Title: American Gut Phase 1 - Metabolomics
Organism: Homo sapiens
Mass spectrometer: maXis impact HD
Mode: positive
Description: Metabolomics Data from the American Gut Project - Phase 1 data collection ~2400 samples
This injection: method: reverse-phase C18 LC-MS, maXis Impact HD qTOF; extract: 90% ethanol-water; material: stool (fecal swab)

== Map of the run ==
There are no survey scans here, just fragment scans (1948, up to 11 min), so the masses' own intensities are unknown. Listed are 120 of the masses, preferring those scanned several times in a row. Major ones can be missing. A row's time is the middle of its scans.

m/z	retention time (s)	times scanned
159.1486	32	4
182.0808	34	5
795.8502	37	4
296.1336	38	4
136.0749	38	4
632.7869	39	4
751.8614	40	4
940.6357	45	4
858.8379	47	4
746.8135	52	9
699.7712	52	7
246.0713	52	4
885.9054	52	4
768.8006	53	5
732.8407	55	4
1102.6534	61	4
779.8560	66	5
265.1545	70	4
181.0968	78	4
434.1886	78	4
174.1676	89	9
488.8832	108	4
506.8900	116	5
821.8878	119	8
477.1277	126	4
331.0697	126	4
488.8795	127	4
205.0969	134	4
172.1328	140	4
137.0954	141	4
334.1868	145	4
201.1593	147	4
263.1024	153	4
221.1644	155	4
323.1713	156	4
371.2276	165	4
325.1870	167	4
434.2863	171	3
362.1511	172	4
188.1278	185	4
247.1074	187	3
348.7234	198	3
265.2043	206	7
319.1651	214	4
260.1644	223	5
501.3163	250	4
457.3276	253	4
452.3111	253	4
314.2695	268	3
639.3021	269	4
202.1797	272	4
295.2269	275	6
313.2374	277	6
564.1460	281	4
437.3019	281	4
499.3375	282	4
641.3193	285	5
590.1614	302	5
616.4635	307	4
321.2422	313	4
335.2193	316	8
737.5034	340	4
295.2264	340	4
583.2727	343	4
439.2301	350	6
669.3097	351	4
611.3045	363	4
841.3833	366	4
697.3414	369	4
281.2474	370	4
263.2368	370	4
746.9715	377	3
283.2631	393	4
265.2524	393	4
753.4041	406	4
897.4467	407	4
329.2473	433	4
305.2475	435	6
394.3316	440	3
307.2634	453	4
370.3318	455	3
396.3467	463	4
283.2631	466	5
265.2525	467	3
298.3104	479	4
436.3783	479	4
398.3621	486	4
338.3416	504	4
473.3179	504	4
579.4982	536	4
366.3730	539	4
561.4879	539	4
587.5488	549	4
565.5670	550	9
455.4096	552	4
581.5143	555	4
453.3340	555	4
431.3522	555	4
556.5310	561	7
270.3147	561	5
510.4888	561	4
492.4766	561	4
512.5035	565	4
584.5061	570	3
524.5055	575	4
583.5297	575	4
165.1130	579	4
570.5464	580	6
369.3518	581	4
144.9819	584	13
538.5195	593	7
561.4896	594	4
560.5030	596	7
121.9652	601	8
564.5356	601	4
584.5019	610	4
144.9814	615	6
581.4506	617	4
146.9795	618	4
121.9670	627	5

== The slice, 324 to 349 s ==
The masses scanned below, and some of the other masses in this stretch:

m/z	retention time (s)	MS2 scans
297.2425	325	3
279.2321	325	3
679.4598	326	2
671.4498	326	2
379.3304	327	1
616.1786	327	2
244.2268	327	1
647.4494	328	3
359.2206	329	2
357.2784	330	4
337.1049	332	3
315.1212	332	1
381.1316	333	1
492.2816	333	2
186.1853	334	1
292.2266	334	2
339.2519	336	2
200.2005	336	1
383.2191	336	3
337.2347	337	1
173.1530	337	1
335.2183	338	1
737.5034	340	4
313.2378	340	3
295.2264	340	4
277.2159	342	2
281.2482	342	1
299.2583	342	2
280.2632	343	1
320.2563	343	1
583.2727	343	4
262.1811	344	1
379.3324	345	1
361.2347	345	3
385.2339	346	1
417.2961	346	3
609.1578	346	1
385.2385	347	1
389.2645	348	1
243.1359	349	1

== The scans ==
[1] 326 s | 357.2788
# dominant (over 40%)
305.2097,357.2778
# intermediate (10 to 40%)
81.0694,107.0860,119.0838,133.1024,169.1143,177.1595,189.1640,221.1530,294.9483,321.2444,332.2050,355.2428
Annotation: Ion formula C24H37O2+; adduct and structure open. A better scan would help confirm this.

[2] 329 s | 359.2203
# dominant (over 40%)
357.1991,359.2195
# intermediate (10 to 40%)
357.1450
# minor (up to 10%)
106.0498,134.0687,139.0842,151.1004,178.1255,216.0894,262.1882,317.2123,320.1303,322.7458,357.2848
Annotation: Tentative composition C20H32NaO4+. This ion alone may not settle the call.

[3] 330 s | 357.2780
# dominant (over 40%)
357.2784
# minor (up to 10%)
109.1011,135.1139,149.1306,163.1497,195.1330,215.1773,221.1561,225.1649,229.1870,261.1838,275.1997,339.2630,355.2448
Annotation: Ion formula C24H37O2+; adduct and structure open.

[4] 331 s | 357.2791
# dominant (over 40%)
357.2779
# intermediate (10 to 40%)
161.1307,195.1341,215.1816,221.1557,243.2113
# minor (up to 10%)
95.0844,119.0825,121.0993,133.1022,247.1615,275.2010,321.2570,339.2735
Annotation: Ion formula C24H37O2+; adduct and structure open.

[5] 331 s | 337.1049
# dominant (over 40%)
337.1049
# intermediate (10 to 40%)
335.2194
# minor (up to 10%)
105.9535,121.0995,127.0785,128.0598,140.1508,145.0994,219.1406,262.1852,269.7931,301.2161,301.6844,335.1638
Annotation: Tentative composition C18H18NaO5+. A better scan would help confirm this.

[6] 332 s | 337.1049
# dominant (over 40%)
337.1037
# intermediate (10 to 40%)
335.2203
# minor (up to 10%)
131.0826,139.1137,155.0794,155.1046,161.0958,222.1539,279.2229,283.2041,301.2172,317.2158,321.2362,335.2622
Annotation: Tentative composition C18H18NaO5+. A better scan would help confirm this.

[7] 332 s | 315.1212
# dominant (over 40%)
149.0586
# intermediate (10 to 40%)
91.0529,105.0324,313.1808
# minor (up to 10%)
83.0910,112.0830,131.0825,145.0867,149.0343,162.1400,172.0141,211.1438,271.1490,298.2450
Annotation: [M+H]+ of C18H18O5; a weak lead is Diethylene glycol dibenzoate, O=C(OCCOCCOC(=O)c1ccccc1)c1ccccc1 or something close to it.
Possible structures for C18H18O5 [M+H]+ (probability):
Diethylene glycol dibenzoate, O=C(OCCOCCOC(=O)c1ccccc1)c1ccccc1 45%
not listed 55%
Peak assignments:
91.0529: C7H7+
105.0324: C7H5O+
149.0586: C9H9O2+

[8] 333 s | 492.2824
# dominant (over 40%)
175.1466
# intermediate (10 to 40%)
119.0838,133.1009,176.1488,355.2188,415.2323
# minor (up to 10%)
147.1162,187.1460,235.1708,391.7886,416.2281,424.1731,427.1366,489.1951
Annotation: Ion C23H42NO10+, likely [M+NH4]+ of C23H38O10; structure open. A better scan would help confirm this.
Peak assignments:
133.1009: C10H13+
147.1162: C11H15+
175.1466: C13H19+
415.2323: C21H35O8+ (loss of C2H7NO2)
416.2281: C20H34NO8+ (loss of C3H8O2)

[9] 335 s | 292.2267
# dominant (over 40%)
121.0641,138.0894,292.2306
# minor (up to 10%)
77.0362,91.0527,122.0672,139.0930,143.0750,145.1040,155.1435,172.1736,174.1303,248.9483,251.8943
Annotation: Tentative composition C18H30NO2+. This ion alone may not settle the call.
Peak assignments:
121.0641: C8H9O+

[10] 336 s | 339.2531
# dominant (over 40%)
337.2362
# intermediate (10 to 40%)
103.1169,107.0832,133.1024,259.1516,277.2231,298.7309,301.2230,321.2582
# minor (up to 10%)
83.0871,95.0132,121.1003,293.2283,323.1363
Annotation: Fragments with one fitting formula: 121.1003 C9H13+, 95.0132 C5H3O2+. No confident formula. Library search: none.

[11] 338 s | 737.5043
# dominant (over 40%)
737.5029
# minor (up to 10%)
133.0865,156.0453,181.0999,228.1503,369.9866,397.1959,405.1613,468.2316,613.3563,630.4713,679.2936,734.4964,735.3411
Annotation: Tentative composition C36H74NaO13+. This ion alone may not settle the call.

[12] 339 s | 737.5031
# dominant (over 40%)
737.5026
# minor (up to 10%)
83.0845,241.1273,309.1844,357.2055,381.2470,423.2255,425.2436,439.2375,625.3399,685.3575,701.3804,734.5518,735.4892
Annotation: Tentative composition C36H74NaO13+. This ion alone may not settle the call.

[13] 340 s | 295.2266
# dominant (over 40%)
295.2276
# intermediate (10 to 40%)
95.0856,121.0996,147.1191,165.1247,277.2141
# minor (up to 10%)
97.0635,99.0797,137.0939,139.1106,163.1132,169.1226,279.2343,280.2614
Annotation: Ion formula C18H31O3+; adduct and structure open.

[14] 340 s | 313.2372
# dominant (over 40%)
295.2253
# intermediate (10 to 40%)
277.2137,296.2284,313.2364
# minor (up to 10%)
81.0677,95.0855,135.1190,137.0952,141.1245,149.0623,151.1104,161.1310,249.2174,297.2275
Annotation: Ion C18H33O4+, likely [M+H]+ of C18H32O4; structure open.
Peak assignments:
95.0855: C7H11+
137.0952: C9H13O+
151.1104: C10H15O+
277.2137: C18H29O2+ (loss of 2 H2O)
295.2253: C18H31O3+ (loss of H2O)
313.2364: C18H33O4+ (precursor)

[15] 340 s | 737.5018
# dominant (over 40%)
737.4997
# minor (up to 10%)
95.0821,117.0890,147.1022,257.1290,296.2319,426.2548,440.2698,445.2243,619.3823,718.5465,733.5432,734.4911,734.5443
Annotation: Ion formula C36H74NaO13+; adduct and structure open. This ion alone may not settle the call.

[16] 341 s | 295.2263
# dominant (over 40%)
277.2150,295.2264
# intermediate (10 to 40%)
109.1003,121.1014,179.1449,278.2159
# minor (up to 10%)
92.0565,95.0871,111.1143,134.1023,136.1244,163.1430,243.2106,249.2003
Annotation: Ion formula C18H31O3+; adduct and structure open.

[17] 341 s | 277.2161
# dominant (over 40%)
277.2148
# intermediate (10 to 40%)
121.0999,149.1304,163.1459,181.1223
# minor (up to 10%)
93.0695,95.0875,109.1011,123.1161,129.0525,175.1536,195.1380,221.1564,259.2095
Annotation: Ion formula C18H29O2+; adduct and structure open.

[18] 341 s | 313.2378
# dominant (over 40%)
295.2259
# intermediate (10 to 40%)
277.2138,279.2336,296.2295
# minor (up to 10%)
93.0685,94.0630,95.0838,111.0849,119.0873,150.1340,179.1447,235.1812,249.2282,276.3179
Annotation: Ion C18H33O4+, likely [M+H]+ of C18H32O4; structure open.
Peak assignments:
277.2138: C18H29O2+ (loss of 2 H2O)
295.2259: C18H31O3+ (loss of H2O)

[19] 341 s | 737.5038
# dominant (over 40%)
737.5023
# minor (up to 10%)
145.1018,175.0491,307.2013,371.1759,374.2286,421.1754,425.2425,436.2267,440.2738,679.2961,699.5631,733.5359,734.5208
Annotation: Tentative composition C36H74NaO13+. This ion alone may not settle the call.

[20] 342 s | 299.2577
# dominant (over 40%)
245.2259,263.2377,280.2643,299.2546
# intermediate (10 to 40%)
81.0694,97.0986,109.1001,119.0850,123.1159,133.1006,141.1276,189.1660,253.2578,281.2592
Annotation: Neutral losses: 3 H2O to 245.2259. Fragments with one fitting formula: 141.1276 C9H17O+, 123.1159 C9H15+, 109.1001 C8H13+, 81.0694 C6H9+. No confident formula. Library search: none.

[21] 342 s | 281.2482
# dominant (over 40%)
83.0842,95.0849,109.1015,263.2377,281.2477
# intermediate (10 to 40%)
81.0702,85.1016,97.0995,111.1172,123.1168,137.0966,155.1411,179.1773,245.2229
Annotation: Ion formula C18H33O2+; adduct and structure open.

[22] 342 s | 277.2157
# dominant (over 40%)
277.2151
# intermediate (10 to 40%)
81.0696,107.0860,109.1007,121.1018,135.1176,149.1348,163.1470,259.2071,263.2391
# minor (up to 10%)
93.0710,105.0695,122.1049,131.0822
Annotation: Ion formula C18H29O2+; adduct and structure open.

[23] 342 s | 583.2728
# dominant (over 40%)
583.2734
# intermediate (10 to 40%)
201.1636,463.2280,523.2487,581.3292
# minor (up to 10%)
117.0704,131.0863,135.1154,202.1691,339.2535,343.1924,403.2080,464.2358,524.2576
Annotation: Tentative composition C27H44NaO12+. A better scan would help confirm this.
Peak assignments:
117.0704: C9H9+
135.1154: C10H15+
201.1636: C15H21+
339.2535: C20H35O4+
403.2080: C21H32NaO6+
523.2487: C25H40NaO10+ (loss of C2H4O2)
583.2734: C27H44NaO12+ (precursor)

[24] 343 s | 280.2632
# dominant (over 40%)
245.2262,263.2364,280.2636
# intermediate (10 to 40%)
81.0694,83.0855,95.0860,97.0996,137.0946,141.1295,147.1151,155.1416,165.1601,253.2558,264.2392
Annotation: Tentatively the lipid FA 18:2 amide (C18H33NO, [M+H]+).
Peak assignments:
81.0694: C6H9+
83.0855: C6H11+
95.0860: C7H11+
137.0946: C9H13O+
155.1416: C10H19O+
245.2262: C18H29+ (loss of H2O + NH3)
263.2364: C18H31O+ (loss of NH3)
280.2636: C18H34NO+ (precursor)

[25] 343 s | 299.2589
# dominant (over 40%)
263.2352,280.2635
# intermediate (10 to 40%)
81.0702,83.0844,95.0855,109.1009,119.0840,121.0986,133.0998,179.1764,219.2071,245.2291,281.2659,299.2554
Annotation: Tentative composition C18H35O3+. A better scan would help confirm this. Much of the strong signal is not assigned to this ion.

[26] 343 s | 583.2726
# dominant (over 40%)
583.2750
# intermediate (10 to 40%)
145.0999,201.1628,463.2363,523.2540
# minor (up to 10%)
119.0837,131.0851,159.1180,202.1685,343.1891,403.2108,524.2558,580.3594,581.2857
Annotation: Neutral losses: C6H12O6 to 403.2108. Fragments with one fitting formula: 145.0999 C11H13+, 131.0851 C10H11+. No confident formula. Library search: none.

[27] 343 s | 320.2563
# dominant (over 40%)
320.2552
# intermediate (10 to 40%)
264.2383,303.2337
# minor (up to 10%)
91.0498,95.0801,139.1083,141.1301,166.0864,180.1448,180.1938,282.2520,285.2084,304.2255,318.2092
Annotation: No confident formula. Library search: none.

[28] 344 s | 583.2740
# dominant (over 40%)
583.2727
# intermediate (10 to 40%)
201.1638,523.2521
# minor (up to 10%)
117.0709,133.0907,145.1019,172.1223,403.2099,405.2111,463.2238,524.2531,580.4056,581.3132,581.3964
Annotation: Tentative composition C27H44NaO12+. A better scan would help confirm this.
Peak assignments:
201.1638: C15H21+
403.2099: C21H32NaO6+
405.2111: C19H33O9+
583.2727: C27H44NaO12+ (precursor)

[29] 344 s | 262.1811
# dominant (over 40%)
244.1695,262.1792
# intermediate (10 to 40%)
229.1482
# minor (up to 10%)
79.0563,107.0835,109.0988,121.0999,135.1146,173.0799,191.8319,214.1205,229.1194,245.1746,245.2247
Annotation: Ion formula C16H24NO2+; adduct and structure open. A better scan would help confirm this.

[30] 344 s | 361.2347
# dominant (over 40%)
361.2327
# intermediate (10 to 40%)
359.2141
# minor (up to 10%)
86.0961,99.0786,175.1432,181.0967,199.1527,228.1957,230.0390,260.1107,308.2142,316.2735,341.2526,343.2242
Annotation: Neutral losses: H2O to 343.2242. Fragments with one fitting formula: 86.0961 C5H12N+. Possible markers: 86.0961 (leucine or isoleucine immonium). No confident formula. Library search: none.

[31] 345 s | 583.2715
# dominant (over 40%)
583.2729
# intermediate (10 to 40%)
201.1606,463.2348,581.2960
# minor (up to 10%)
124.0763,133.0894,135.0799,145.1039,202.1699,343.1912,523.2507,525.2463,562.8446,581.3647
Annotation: Tentative composition C27H44NaO12+. A better scan would help confirm this.

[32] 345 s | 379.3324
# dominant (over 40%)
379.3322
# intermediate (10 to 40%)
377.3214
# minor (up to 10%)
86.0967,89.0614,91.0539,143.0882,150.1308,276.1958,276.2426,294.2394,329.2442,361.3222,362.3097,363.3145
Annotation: Neutral losses: H2O to 361.3222. Fragments with one fitting formula: 91.0539 C7H7+, 86.0967 C5H12N+. Possible markers: 91.0539 (benzyl or tropylium), 86.0967 (leucine or isoleucine immonium). No confident formula. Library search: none.

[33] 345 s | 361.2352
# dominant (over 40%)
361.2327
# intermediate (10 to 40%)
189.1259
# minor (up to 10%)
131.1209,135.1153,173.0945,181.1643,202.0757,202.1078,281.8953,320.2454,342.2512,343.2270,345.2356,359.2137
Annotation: No confident formula. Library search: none.

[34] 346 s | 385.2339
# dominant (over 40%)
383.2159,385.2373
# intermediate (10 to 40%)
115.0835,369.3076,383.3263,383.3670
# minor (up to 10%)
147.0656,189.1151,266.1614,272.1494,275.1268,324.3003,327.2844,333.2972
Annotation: No confident formula. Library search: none.

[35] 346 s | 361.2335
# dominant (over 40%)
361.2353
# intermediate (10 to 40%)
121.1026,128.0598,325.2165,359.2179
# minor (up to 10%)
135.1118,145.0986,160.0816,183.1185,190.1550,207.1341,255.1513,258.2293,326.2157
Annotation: Tentative composition C20H34NaO4+.

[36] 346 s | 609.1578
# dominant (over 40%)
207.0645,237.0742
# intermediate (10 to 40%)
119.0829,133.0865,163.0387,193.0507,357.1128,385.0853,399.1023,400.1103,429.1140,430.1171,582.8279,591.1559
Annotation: Ion C31H29O13+, likely [M+H]+ of C31H28O13; structure open. A better scan would help confirm this.
Peak assignments:
163.0387: C9H7O3+
207.0645: C11H11O4+
237.0742: C12H13O5+
357.1128: C23H17O4+
399.1023: C28H15O3+
429.1140: C22H21O9+
430.1171: C29H18O4+•

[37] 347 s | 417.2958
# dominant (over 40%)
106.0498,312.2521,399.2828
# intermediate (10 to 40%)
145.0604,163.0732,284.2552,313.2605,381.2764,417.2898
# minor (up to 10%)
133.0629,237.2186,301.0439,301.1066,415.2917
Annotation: Ion C21H41N2O6+, likely [M+H]+ of C21H40N2O6; structure open. A better scan would help confirm this.
Possible structures for C21H40N2O6 [M+H]+ (probability):
CCCCCCCCCCCCCC(O)CC(=O)NCC(=O)NC(CO)C(=O)O (in silico) 13%
CC(C)CCCCCCCCCCC(O)CC(=O)NCC(=O)NC(CO)C(=O)O (in silico) 3%
not listed 84%
Peak assignments:
106.0498: C3H8NO3+
145.0604: C5H9N2O3+
312.2521: C18H34NO3+
399.2828: C21H39N2O5+ (loss of H2O)
417.2898: C21H41N2O6+ (precursor)

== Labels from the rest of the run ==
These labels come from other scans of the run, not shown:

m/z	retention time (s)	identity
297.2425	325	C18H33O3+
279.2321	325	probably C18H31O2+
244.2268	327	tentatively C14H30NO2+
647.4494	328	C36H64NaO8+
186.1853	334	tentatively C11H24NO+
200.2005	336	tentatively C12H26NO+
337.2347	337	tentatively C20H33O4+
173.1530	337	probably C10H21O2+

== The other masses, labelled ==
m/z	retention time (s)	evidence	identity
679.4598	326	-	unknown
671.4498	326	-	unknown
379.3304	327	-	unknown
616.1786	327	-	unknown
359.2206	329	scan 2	tentatively C20H32NaO4+
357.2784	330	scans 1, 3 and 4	probably C24H37O2+
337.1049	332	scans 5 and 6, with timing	probably [M+Na]+ of the molecule that gives 315.1212 (tentatively Diethylene glycol dibenzoate or an isomer), usually a lab contaminant
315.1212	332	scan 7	tentatively Diethylene glycol dibenzoate or an isomer, C18H18O5 [M+H]+, usually a lab contaminant
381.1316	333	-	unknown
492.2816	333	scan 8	probably C23H38O10 [M+NH4]+
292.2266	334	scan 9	tentatively C18H30NO2+
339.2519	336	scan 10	unknown
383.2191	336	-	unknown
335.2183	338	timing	probably [M+Na]+ of the molecule that gives 313.2378 (C18H32O4)
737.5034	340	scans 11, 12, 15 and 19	tentatively C36H74NaO13+
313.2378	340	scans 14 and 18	probably C18H32O4 [M+H]+
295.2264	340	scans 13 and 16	probably C18H31O3+
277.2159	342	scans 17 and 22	probably C18H29O2+
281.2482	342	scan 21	probably C18H33O2+
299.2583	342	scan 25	tentatively C18H35O3+ (the spectrum may be mixed)
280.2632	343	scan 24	tentatively FA 18:2 amide, C18H33NO [M+H]+
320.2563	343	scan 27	unknown
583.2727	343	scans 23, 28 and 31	tentatively C27H44NaO12+
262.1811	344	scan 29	probably C16H24NO2+
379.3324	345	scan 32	unknown
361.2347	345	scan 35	tentatively C20H34NaO4+
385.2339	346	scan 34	unknown
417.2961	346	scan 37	probably C21H40N2O6 [M+H]+
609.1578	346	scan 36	probably C31H28O13 [M+H]+
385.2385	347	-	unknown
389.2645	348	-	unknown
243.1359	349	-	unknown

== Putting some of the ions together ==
- At 332 s, 2 masses probably come from one molecule, tentatively Diethylene glycol dibenzoate or an isomer (C18H18O5), usually a lab contaminant: 315.1212 [M+H]+ and 337.1049 [M+Na]+.
- At 340 s, 2 masses probably come from one molecule, C18H32O4: 313.2378 [M+H]+ and 335.2183 [M+Na]+.